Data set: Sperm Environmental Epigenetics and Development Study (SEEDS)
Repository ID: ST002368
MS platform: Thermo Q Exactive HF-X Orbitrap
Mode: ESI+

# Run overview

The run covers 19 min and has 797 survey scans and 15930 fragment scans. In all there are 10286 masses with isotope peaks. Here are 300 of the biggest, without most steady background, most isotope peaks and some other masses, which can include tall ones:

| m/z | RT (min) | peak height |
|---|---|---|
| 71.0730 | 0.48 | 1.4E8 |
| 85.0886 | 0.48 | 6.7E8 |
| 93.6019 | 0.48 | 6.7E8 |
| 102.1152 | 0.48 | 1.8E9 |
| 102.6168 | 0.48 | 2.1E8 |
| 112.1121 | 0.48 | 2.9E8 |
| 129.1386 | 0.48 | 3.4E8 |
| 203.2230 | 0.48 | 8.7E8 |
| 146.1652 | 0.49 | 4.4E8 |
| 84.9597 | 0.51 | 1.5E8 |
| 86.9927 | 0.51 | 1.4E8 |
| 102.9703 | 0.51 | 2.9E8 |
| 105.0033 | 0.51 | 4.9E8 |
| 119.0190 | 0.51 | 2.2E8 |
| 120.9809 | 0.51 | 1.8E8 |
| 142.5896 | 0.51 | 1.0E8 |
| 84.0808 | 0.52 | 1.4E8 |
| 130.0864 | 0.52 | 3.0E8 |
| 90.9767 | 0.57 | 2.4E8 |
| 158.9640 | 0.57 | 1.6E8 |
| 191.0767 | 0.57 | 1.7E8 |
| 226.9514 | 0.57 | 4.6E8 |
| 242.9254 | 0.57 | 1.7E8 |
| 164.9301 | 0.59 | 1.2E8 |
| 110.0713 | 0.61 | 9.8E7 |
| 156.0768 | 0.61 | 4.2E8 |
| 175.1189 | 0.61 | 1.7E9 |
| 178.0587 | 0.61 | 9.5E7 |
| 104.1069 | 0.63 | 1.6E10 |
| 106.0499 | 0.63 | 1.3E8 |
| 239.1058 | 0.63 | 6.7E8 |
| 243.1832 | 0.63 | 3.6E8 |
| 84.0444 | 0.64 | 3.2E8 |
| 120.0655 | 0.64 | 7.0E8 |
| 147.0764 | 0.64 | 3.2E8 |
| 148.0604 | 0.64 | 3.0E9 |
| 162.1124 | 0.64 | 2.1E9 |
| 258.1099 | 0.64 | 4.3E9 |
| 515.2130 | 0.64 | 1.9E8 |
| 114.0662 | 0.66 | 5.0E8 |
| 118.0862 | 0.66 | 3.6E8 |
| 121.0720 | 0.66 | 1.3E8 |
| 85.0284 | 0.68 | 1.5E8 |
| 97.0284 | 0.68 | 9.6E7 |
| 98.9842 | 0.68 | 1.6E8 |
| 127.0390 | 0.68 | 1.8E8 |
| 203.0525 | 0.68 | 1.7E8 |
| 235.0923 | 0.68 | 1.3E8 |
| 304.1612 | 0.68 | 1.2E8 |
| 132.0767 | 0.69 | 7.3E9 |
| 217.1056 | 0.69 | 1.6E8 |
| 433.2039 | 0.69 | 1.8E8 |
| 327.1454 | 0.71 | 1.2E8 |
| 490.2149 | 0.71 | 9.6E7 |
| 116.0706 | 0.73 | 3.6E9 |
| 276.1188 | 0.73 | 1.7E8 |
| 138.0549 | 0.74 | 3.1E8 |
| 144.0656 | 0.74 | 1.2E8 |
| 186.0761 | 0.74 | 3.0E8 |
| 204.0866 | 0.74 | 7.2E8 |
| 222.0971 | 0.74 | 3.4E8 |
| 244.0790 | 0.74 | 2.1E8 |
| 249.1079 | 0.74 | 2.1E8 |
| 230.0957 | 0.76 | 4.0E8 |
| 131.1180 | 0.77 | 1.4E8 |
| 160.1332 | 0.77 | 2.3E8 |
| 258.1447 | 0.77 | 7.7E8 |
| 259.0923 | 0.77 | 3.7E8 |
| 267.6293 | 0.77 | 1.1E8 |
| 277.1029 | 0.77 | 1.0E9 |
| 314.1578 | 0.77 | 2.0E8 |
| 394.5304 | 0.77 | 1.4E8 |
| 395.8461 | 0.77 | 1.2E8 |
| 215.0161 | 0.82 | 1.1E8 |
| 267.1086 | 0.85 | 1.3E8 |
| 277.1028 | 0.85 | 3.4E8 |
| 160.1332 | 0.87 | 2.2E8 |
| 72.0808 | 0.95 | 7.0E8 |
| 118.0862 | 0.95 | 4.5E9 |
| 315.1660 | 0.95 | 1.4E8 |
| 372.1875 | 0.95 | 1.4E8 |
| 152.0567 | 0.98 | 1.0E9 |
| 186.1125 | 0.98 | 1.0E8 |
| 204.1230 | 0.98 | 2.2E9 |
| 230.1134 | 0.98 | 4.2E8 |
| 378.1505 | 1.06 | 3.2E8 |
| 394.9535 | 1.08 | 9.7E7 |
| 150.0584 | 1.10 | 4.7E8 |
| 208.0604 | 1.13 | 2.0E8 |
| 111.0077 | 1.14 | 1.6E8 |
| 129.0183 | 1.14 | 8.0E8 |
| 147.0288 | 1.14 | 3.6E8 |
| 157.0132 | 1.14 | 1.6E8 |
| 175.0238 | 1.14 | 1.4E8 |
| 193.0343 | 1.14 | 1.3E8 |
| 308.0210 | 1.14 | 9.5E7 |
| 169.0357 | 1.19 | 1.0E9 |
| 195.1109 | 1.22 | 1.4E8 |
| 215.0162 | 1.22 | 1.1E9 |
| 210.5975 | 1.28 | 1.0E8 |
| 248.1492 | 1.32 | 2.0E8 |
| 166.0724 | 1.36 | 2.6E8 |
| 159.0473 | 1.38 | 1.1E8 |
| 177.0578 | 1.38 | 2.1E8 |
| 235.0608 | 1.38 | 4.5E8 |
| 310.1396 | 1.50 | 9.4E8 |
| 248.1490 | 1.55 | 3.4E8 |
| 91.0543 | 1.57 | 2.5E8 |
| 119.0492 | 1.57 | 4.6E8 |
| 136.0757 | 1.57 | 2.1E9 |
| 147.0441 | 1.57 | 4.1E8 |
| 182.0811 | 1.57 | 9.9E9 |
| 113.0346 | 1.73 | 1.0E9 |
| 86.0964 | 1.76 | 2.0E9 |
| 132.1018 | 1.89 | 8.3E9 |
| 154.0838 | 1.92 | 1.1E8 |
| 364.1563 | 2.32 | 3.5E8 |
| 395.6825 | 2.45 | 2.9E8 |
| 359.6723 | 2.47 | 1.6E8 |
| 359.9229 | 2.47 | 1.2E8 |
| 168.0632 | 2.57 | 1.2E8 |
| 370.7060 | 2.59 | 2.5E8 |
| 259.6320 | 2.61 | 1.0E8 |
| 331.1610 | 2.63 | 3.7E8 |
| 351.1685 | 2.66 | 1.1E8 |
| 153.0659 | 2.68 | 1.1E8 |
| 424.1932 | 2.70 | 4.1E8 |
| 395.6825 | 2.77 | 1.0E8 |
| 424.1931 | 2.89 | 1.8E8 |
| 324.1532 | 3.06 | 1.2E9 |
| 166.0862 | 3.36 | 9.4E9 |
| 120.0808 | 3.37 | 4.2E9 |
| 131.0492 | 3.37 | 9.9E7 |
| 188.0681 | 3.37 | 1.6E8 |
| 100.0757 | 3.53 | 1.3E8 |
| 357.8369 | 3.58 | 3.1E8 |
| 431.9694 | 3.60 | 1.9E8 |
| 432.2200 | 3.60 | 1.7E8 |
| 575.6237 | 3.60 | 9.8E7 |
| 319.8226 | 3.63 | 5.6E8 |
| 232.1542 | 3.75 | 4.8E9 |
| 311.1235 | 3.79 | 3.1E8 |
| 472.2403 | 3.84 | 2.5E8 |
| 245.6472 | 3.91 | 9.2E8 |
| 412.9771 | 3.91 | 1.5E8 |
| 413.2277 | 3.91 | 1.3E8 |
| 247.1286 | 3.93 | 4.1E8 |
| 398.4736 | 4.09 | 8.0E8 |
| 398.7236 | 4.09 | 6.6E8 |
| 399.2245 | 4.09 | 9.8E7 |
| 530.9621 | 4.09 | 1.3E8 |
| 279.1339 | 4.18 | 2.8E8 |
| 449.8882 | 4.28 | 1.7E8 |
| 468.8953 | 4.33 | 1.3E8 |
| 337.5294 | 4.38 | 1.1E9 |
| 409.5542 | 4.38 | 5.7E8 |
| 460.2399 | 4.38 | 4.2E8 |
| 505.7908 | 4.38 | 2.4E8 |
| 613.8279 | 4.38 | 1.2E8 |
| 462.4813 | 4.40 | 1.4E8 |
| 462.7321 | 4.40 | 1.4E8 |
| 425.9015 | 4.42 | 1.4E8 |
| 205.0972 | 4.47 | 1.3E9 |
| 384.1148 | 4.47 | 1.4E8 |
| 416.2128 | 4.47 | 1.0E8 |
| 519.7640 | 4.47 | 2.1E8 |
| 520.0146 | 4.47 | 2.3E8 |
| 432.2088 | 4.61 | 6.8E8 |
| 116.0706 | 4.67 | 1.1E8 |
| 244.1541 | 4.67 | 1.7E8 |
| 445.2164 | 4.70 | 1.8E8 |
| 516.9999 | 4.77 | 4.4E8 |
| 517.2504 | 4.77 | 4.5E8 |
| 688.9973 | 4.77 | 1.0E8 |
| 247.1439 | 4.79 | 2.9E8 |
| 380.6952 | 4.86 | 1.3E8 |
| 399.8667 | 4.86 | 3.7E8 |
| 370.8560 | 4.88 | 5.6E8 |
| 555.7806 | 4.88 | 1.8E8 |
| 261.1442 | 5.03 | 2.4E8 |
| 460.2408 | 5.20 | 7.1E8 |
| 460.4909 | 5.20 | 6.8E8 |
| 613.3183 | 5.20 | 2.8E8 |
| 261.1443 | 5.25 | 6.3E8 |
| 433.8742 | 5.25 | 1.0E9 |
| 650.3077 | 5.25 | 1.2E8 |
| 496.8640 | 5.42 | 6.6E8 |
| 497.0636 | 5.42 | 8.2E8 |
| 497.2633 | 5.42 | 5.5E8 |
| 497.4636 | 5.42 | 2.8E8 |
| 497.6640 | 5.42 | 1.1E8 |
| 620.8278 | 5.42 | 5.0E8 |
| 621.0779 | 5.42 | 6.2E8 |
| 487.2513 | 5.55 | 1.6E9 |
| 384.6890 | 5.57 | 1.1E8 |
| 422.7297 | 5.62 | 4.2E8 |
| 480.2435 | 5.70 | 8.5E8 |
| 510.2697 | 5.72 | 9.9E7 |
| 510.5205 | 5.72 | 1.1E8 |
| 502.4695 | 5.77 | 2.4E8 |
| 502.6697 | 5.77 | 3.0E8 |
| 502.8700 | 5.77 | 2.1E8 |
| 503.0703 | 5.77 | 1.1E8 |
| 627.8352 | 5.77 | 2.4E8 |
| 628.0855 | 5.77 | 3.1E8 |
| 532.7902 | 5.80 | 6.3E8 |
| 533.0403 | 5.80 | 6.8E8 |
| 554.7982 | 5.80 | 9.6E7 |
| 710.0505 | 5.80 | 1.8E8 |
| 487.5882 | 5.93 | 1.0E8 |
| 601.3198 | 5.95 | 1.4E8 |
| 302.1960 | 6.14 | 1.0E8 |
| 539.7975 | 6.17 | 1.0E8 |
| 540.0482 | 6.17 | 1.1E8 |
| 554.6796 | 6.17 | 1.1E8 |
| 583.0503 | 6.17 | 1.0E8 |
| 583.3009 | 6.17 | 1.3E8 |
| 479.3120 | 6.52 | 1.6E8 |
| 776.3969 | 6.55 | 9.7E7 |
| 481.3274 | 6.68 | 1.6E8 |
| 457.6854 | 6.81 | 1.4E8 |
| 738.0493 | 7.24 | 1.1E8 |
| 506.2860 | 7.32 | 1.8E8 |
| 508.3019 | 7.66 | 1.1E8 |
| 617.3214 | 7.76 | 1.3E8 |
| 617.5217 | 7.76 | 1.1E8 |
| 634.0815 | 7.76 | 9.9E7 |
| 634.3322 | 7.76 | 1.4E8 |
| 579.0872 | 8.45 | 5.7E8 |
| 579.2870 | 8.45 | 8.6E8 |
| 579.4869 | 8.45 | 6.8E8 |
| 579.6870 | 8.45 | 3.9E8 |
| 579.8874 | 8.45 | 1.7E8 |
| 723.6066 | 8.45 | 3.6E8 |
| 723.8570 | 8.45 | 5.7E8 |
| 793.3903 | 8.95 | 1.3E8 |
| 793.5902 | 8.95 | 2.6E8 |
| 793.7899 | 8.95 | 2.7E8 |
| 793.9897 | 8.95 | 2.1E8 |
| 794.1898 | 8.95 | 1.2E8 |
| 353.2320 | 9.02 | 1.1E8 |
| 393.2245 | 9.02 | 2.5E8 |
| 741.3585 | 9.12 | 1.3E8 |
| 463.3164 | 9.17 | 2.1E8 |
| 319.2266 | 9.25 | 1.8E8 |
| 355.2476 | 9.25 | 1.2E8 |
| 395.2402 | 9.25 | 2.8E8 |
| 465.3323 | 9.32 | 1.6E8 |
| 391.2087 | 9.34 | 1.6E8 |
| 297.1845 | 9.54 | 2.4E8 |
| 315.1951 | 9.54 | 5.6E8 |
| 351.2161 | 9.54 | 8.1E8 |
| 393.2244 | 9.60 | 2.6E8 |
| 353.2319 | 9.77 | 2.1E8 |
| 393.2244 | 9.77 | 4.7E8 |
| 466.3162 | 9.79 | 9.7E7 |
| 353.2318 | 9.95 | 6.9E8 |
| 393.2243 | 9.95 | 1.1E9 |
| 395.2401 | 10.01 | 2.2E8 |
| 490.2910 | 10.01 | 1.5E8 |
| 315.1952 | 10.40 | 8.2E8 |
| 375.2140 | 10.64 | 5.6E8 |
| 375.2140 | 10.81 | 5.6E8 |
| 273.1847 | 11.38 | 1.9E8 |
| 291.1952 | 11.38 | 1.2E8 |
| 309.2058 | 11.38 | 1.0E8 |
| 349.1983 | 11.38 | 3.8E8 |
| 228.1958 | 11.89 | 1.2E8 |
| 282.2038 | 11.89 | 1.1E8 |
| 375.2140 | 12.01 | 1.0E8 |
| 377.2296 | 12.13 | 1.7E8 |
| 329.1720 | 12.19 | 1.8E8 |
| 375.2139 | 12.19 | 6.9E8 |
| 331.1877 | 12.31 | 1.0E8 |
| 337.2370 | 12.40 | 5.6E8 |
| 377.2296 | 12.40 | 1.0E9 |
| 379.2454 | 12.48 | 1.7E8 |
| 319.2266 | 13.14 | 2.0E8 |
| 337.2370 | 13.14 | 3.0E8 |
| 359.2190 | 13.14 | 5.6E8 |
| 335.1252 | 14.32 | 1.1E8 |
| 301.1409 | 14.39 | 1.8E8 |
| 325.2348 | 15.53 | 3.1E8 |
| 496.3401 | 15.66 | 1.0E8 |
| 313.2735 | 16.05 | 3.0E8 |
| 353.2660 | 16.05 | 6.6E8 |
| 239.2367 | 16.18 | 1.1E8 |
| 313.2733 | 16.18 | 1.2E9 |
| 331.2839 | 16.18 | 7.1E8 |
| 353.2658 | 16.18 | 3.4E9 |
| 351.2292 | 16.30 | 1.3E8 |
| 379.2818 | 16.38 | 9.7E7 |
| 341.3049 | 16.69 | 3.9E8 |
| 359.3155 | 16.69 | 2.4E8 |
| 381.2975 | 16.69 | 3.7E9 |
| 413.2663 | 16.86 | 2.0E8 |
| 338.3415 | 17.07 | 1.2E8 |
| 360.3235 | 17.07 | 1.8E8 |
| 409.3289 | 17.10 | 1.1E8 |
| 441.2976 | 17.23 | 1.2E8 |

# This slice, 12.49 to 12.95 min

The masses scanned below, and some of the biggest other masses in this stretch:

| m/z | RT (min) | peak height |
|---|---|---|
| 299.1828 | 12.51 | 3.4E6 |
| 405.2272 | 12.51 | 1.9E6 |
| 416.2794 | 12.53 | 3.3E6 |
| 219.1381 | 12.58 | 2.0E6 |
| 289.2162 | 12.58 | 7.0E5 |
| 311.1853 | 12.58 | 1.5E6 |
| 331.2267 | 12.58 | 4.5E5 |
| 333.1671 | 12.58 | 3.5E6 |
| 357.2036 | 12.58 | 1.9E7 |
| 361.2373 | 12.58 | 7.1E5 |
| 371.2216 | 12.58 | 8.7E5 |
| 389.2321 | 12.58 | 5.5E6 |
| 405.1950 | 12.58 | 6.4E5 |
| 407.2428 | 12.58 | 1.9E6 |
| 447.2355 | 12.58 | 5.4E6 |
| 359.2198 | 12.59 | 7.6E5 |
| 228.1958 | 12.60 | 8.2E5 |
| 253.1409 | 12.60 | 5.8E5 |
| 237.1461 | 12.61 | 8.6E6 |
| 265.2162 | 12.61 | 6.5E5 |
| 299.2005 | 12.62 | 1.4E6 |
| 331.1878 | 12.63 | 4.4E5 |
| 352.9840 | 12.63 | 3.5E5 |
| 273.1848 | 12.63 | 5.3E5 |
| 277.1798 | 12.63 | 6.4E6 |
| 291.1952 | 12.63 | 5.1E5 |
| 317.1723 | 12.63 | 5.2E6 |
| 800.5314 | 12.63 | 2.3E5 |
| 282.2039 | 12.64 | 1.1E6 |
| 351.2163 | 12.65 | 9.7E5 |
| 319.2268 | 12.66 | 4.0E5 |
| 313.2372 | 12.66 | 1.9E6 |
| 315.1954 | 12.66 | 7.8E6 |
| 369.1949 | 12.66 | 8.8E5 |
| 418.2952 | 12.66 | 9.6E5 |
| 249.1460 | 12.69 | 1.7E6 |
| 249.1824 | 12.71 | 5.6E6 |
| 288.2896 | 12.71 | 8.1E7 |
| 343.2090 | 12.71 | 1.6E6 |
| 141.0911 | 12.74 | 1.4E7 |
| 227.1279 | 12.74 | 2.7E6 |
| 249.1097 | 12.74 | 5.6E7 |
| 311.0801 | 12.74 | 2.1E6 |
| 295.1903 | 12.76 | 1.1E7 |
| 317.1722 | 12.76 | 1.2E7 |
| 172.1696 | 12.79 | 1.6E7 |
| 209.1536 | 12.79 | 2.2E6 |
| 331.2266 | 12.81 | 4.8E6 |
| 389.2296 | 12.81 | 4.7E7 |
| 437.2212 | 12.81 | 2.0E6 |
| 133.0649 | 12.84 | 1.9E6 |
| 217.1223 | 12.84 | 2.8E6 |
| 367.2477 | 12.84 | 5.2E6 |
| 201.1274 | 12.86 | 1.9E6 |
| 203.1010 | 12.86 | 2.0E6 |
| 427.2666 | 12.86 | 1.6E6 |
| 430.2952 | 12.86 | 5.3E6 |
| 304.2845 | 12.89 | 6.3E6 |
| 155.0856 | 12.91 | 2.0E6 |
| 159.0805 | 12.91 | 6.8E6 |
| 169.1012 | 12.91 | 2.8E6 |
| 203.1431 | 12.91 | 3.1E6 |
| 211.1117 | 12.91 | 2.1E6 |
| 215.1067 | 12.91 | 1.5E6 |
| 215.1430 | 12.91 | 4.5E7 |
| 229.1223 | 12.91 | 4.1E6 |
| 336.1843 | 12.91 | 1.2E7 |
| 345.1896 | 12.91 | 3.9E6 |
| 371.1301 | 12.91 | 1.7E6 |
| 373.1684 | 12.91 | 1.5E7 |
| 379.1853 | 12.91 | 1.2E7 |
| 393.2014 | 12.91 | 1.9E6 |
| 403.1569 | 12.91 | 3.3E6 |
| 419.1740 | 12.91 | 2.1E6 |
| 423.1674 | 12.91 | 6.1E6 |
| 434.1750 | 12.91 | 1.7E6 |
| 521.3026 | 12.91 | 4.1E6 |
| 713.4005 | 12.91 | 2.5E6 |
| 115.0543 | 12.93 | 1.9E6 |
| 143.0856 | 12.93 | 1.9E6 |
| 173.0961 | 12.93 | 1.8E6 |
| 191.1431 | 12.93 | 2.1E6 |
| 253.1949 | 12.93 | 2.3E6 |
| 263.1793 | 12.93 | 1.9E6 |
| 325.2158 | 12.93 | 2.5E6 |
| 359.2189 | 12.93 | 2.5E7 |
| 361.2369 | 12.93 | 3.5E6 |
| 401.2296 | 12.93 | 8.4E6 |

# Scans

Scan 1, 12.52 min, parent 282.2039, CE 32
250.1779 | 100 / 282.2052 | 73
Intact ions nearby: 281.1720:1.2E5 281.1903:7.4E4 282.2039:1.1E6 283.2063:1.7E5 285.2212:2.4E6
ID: Tentatively N,N-bis(2-hydroxyethyl)decanamide, CCCCCCCCCC(=O)N(CCO)CCO (C14H29NO3, [M+Na]+). Likely class: Fatty Acyls. Another ion of the same compound would help confirm this.
Assigned peaks:
- 282.2052 precursor
- 250.1779 C13H25NNaO2+ (CH4O lost)

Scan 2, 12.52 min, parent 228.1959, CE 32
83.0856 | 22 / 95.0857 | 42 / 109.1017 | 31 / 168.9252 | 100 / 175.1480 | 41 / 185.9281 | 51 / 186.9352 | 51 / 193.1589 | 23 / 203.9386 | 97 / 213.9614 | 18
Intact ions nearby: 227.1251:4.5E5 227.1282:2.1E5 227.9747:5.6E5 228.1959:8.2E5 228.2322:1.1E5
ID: The ion is C13H26NO2+. Some main peaks are unassigned, so the spectrum may be mixed.

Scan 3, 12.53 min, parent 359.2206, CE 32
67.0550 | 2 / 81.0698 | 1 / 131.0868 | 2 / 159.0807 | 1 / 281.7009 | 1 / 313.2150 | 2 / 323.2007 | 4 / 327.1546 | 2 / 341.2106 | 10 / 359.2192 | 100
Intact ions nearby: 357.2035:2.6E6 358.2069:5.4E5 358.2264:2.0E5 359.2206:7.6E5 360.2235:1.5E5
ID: The ion is C20H32NaO4+. Another ion of the same compound would help confirm this.

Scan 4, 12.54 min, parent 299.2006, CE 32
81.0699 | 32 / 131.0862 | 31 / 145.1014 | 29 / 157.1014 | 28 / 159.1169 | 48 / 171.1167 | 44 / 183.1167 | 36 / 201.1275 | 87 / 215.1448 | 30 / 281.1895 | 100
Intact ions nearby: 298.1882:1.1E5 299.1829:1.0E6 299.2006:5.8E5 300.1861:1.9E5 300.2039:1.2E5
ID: Losses from the precursor: H2O to 281.1895. Small ions: 171.1167 C13H15+, 159.1169 C12H15+, 157.1014 C12H13+, 145.1014 C11H13+, 131.0862 C10H11+, 81.0699 C6H9+. The spectrum may be mixed.

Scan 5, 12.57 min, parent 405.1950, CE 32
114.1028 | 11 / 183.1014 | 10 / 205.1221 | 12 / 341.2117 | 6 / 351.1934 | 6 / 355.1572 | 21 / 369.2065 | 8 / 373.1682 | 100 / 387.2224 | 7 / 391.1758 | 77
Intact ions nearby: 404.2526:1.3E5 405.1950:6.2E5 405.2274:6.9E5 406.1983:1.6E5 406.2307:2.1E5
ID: Losses from the precursor: CH4O to 373.1682. Small ions: 114.1028 C5H12N3+. The spectrum may be mixed.

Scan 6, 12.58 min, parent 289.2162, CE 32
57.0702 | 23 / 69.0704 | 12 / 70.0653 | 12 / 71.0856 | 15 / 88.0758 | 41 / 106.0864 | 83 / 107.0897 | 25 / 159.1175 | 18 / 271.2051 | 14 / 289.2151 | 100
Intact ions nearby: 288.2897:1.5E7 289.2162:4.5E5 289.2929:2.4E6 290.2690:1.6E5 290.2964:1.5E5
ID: Small ions: 159.1175 C12H15+, 88.0758 C4H10NO+, 71.0856 C5H11+, 70.0653 C4H8N+, 69.0704 C5H9+, 57.0702 C4H9+. The spectrum may be mixed.

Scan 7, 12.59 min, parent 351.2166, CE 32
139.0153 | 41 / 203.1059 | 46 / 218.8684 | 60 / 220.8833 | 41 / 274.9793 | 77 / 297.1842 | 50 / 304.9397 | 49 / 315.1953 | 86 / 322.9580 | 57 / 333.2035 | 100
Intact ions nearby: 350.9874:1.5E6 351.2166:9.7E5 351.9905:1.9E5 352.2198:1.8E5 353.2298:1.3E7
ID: Losses from the precursor: 2 H2O to 315.1953, 3 H2O to 297.1842. The spectrum may be mixed.

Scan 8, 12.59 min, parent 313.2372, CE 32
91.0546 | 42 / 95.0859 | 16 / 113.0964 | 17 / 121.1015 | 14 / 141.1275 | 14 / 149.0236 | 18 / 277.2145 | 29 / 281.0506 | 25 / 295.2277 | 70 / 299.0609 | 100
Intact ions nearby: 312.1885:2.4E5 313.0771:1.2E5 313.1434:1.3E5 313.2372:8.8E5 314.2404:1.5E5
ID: Losses from the precursor: H2O to 295.2277. Small ions: 141.1275 C9H17O+, 121.1015 C9H13+, 113.0964 C7H13O+, 95.0859 C7H11+, 91.0546 C7H7+. Commonly read as 91.0546 (benzyl or tropylium), though other structures fit.

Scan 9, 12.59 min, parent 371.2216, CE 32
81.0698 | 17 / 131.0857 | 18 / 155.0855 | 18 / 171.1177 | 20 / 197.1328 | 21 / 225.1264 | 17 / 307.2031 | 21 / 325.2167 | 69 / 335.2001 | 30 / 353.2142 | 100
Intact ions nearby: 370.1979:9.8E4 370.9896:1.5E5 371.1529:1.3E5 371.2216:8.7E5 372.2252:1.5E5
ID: Losses from the precursor: 2 H2O to 335.2001, CH2O2 to 325.2167. Small ions: 155.0855 C12H11+, 131.0857 C10H11+, 81.0698 C6H9+.

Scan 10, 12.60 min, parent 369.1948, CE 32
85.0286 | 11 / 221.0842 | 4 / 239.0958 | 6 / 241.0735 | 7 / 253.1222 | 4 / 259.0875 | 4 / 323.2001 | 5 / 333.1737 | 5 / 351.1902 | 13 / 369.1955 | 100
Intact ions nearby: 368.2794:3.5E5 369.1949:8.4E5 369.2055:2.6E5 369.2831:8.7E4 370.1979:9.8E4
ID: Losses from the precursor: 2 H2O to 333.1737. Small ions: 85.0286 C4H5O2+.

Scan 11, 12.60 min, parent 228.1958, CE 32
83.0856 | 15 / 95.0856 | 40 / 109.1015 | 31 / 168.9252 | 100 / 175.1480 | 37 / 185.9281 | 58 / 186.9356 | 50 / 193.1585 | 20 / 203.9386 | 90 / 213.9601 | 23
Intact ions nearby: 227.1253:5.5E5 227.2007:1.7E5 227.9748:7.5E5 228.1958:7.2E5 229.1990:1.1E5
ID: Best ion formula, uncertain: C13H26NO2+. The call may need more than this one scan. Some main peaks are unassigned, so the spectrum may be mixed. The spectrum may be mixed.

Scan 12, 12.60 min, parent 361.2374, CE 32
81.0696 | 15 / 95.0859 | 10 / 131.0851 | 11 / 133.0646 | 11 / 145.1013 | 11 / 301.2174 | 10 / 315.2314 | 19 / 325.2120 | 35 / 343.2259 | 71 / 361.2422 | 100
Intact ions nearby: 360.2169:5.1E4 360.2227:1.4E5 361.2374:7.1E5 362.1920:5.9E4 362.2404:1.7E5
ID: Losses from the precursor: CH2O2 to 315.2314, C2H4O2 to 301.2174. Small ions: 145.1013 C11H13+, 131.0851 C10H11+, 95.0859 C7H11+, 81.0696 C6H9+.

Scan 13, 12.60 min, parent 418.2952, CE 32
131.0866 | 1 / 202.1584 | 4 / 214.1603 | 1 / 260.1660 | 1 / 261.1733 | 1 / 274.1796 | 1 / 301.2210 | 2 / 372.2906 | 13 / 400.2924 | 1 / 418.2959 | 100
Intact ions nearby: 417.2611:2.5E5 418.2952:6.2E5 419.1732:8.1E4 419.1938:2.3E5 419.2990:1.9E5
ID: Ion C25H40NO4+, likely [M+H]+ of C25H39NO4; structure open.
Assigned peaks:
- 418.2959 precursor
- 372.2906 C24H38NO2+ (CH2O2 lost)
- 274.1796 C17H24NO2+
- 202.1584 C14H20N+
- 131.0866 C10H11+

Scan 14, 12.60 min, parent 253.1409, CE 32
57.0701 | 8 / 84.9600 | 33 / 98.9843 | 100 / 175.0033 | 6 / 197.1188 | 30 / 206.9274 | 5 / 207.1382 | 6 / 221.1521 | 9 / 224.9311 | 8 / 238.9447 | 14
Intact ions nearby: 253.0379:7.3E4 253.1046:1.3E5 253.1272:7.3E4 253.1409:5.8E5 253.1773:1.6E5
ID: Best ion formula, uncertain: C12H22NaO4+. The call may need more than this one scan. The spectrum may be mixed.
Assigned peaks:
- 57.0701 C4H9+

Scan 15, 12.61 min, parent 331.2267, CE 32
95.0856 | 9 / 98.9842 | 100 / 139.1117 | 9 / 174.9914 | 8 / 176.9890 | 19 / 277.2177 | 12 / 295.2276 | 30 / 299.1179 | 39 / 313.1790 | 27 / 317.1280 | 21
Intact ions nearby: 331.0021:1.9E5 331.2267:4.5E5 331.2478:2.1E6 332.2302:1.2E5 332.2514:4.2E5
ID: The ion is C21H31O3+. A better scan would help confirm this. Some main peaks are unassigned, so the spectrum may be mixed. The spectrum may be mixed.

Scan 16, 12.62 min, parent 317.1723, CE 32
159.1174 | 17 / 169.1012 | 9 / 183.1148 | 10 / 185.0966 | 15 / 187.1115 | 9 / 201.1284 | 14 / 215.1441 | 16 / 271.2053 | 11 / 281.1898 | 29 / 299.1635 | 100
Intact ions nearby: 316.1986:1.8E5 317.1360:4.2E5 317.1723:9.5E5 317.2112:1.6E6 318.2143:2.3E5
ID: Best ion formula, uncertain: C17H26NaO4+. The spectrum may be mixed.

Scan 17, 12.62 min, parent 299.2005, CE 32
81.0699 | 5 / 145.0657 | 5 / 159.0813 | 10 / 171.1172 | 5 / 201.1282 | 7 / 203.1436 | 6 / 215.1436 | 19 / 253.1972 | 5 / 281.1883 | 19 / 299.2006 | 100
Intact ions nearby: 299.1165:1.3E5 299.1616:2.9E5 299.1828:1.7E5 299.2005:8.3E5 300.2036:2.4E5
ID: The ion is C20H27O2+. The spectrum may be mixed.
Assigned peaks:
- 299.2006 precursor
- 215.1436 C15H19O+ (C5H8O lost)
- 203.1436 C14H19O+ (C6H8O lost)
- 201.1282 C14H17O+ (C6H10O lost)
- 171.1172 C13H15+
- 159.0813 C11H11O+
- 145.0657 C10H9O+
- 81.0699 C6H9+

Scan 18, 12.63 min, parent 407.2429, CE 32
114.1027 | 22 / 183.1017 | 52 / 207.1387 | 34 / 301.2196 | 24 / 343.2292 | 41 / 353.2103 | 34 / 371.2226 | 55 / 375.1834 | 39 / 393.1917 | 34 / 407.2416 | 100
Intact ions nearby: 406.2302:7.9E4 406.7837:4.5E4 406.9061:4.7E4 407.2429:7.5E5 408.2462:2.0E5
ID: Best ion formula, uncertain: C23H35O6+. A better scan would help confirm this.

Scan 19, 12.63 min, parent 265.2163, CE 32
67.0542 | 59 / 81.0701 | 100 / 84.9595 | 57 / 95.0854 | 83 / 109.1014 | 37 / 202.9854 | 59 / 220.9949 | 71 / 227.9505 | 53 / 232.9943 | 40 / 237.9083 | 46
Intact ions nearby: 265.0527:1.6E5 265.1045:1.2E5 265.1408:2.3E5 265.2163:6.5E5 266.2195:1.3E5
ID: Tentatively the lipid FA 17:3 (C17H28O2, [M+H]+). The spectrum may be mixed.

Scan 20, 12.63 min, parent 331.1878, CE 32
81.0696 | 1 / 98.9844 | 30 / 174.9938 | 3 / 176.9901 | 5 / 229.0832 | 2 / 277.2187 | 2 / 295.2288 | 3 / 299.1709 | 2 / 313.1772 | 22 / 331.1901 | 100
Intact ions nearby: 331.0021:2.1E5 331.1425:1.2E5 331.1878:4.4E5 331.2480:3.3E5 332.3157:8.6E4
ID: Best ion formula, uncertain: C18H28NaO4+. The spectrum may be mixed.
Assigned peaks:
- 331.1901 precursor
- 313.1772 C18H26NaO3+ (H2O lost)
- 229.0832 C12H14NaO3+
- 81.0696 C6H9+

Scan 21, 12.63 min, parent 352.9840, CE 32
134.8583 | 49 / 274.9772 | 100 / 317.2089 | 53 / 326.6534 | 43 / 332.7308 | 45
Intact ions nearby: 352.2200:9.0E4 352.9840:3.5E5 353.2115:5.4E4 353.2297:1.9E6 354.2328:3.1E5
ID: Likely inorganic or metal-containing ion. The spectrum may be mixed.

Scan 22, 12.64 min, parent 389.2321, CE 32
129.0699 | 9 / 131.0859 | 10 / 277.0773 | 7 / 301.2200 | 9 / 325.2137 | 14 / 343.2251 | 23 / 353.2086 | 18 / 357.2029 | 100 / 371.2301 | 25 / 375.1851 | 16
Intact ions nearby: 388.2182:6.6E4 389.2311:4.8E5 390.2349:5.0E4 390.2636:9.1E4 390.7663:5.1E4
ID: Best ion formula, uncertain: C23H33O5+. A better scan would help confirm this.

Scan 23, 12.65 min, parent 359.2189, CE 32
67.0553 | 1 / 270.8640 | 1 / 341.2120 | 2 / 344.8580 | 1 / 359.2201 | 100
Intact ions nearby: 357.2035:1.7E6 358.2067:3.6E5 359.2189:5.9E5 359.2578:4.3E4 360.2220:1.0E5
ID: Best ion formula, uncertain: C20H32NaO4+.

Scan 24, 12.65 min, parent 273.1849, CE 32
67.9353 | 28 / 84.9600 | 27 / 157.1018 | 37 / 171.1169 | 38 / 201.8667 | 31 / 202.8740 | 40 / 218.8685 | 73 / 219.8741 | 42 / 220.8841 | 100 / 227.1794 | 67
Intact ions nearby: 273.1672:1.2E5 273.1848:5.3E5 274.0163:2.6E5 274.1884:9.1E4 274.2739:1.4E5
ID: Losses from the precursor: CH2O2 to 227.1794. Small ions: 171.1169 C13H15+, 157.1018 C12H13+.

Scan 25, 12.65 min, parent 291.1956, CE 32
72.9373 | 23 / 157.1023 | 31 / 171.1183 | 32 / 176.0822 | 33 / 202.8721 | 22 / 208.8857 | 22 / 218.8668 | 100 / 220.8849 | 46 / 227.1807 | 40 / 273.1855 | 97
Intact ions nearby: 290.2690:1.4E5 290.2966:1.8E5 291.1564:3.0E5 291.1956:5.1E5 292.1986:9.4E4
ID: Best ion formula, uncertain: C18H27O3+.

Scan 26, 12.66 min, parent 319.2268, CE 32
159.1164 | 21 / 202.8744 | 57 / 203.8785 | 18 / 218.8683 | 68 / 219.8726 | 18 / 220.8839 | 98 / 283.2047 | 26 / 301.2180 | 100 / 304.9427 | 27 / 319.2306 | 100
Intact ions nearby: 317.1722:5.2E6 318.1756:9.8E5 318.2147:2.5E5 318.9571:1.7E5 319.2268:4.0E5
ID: Small ions: 159.1164 C12H15+.

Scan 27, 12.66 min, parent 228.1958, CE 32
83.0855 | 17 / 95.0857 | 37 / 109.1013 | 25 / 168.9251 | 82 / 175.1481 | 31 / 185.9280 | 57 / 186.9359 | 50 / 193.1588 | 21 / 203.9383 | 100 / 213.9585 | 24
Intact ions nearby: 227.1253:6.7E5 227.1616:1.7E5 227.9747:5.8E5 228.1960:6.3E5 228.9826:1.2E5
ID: Best ion formula, uncertain: C13H26NO2+. The call may need more than this one scan. Some main peaks are unassigned, so the spectrum may be mixed. The spectrum may be mixed.

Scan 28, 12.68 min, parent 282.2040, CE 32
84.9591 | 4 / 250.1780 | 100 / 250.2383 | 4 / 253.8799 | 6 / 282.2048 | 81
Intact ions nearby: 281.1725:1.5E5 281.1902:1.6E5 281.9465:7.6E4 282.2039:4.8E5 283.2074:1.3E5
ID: Likely N,N-bis(2-hydroxyethyl)decanamide, CCCCCCCCCC(=O)N(CCO)CCO (C14H29NO3, [M+Na]+). Likely class: Fatty Acyls. Another ion of the same compound would help confirm this.
Assigned peaks:
- 282.2048 precursor
- 250.1780 C13H25NNaO2+ (CH4O lost)

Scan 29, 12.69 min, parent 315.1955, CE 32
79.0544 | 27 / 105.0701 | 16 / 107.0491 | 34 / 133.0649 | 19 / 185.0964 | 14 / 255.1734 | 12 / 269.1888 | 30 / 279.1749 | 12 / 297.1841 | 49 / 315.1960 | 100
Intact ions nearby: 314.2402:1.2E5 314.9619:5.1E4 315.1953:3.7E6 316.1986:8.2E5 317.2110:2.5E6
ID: The ion is C20H27O3+.
Assigned peaks:
- 315.1960 precursor
- 297.1841 C20H25O2+ (H2O lost)
- 279.1749 C20H23O+ (2 H2O lost)
- 185.0964 C13H13O+
- 133.0649 C9H9O+
- 107.0491 C7H7O+
- 105.0701 C8H9+
- 79.0544 C6H7+
Ranked candidates for C20H28O4 [M+H-H2O]+:
- CCCCCC(=O)C=CC1C=CC(=O)C1CC=CCCCC(=O)O 0.24
- CCCCCC(O)C=CC1C(=O)C=CC1CC=CCC=CC(=O)O 0.10
- not listed 0.66

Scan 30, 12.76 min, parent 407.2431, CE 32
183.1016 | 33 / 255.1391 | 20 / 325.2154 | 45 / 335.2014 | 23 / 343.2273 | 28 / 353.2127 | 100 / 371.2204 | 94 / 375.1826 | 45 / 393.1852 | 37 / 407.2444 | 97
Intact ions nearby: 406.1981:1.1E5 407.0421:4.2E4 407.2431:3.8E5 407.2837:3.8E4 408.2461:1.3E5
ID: Ion C23H35O6+, likely [M+H]+ of C23H34O6; structure open.

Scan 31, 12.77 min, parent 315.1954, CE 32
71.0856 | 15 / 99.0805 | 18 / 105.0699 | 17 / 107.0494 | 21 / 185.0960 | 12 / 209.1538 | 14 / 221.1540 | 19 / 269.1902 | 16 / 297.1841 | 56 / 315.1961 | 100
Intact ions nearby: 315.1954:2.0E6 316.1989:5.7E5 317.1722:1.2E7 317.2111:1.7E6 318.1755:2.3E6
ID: The ion is C20H27O3+.
Assigned peaks:
- 315.1961 precursor
- 297.1841 C20H25O2+ (H2O lost)
- 269.1902 C19H25O+ (CH2O2 lost)
- 221.1540 C14H21O2+ (C6H6O lost)
- 209.1538 C13H21O2+
- 185.0960 C13H13O+
- 107.0494 C7H7O+
- 105.0699 C8H9+
- 99.0805 C6H11O+
- 71.0856 C5H11+

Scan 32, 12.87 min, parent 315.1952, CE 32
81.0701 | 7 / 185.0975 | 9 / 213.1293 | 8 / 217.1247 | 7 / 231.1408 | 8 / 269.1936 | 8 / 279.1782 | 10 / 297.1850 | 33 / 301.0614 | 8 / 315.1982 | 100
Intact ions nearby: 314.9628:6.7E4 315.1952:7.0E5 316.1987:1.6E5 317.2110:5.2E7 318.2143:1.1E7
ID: Losses from the precursor: H2O to 297.1850. Small ions: 81.0701 C6H9+.

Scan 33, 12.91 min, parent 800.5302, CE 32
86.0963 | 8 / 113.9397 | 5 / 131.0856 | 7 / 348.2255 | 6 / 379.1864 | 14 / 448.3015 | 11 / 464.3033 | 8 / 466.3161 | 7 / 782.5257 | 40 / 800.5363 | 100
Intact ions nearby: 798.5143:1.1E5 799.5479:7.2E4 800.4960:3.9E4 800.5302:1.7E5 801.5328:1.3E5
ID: Small ions: 131.0856 C10H11+, 86.0963 C5H12N+. Commonly read as 86.0963 (leucine or isoleucine immonium), though other structures fit.

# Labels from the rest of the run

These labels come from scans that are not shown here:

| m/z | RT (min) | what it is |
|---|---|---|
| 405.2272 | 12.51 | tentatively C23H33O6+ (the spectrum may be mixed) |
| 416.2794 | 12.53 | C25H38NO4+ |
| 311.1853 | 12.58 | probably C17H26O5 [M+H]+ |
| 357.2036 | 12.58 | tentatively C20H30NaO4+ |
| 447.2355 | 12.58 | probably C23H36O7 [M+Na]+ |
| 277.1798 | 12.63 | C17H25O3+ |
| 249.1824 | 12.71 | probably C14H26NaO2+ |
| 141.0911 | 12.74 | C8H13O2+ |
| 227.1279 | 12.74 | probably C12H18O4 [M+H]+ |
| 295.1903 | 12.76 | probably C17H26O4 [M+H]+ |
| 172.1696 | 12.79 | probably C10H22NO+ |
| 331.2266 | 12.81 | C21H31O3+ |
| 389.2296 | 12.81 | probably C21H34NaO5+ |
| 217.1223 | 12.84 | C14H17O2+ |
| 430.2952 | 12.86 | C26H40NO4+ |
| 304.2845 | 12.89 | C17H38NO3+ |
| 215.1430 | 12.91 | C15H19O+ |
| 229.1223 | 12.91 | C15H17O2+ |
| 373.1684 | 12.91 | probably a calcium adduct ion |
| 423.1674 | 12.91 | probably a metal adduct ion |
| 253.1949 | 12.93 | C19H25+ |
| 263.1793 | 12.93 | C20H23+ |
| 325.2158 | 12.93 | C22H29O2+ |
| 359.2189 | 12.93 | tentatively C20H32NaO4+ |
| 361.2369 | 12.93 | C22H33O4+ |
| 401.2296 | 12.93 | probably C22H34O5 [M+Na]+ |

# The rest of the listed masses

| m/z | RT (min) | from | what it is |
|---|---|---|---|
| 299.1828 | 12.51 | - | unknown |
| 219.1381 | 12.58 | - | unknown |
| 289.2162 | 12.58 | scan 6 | unknown |
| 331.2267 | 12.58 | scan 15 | probably C21H31O3+ (the spectrum may be mixed) |
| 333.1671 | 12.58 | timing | probably [M+Na]+ of the molecule that gives 311.1853 (C17H26O5) |
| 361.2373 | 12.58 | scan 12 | unknown |
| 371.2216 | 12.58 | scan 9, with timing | probably an in-source fragment of the molecule that gives 407.2428 (C23H34O6) |
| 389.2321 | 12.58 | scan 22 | tentatively C23H33O5+ |
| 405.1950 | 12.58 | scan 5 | unknown |
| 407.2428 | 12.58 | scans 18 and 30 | probably C23H34O6 [M+H]+ |
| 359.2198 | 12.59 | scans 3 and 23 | probably C20H32NaO4+ |
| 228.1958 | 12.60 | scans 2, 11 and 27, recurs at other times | probably C13H26NO2+ (the spectrum may be mixed) (perhaps background, or a peak's tail) |
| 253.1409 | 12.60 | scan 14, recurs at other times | tentatively C12H22NaO4+ (the spectrum may be mixed) (perhaps background, or a peak's tail) |
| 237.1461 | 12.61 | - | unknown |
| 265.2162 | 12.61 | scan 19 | tentatively FA 17:3, C17H28O2 [M+H]+ (the spectrum may be mixed) |
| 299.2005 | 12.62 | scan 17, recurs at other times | C20H27O2+ (the spectrum may be mixed) (perhaps background, or a peak's tail) |
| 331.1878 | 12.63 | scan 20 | tentatively C18H28NaO4+ (the spectrum may be mixed) |
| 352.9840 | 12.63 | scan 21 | probably an inorganic or metal-containing ion |
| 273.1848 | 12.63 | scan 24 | unknown |
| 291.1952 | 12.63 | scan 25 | tentatively C18H27O3+ |
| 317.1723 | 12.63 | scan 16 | tentatively C17H26NaO4+ (the spectrum may be mixed) |
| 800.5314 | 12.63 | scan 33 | unknown |
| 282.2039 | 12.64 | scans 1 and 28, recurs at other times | likely N,N-bis(2-hydroxyethyl)decanamide, C14H29NO3 [M+Na]+, usually a lab contaminant (perhaps background, or a peak's tail) |
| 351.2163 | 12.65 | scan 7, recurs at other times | unknown (perhaps background, or a peak's tail) |
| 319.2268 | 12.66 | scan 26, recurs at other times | unknown (perhaps background, or a peak's tail) |
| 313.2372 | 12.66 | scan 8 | unknown |
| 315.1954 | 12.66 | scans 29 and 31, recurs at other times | C20H27O3+ (perhaps background, or a peak's tail) |
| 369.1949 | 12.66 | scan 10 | unknown |
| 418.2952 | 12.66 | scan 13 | probably C25H39NO4 [M+H]+ |
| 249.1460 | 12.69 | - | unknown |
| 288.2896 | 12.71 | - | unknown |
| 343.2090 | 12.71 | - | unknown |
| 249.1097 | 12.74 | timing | probably [M+Na]+ of the molecule that gives 227.1279 (C12H18O4) |
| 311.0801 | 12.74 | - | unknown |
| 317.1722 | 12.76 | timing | probably [M+Na]+ of the molecule that gives 295.1903 (C17H26O4) |
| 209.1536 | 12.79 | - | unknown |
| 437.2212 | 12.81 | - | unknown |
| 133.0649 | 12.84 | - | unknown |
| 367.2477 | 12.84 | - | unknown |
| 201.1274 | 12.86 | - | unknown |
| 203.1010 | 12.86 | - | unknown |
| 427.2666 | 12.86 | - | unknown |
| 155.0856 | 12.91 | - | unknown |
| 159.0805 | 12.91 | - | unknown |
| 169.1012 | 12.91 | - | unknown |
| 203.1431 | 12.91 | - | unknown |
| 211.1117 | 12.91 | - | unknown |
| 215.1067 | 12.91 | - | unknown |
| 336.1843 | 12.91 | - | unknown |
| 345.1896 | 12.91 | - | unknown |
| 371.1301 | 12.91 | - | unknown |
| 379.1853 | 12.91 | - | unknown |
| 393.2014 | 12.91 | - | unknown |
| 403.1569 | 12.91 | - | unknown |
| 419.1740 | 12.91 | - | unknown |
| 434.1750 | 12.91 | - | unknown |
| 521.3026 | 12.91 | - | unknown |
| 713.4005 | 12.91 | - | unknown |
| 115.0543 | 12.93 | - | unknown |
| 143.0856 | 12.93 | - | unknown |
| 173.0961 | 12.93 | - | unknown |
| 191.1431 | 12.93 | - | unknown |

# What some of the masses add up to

- At 12.58 min, 2 masses probably come from one molecule, C23H34O6: 407.2428 [M+H]+ and 371.2216 fragment.
- At 12.58 min, 2 masses probably come from one molecule, C17H26O5: 311.1853 [M+H]+ and 333.1671 [M+Na]+.
- At 12.74 min, 2 masses probably come from one molecule, C12H18O4: 227.1279 [M+H]+ and 249.1097 [M+Na]+.
- At 12.76 min, 2 masses probably come from one molecule, C17H26O4: 295.1903 [M+H]+ and 317.1722 [M+Na]+.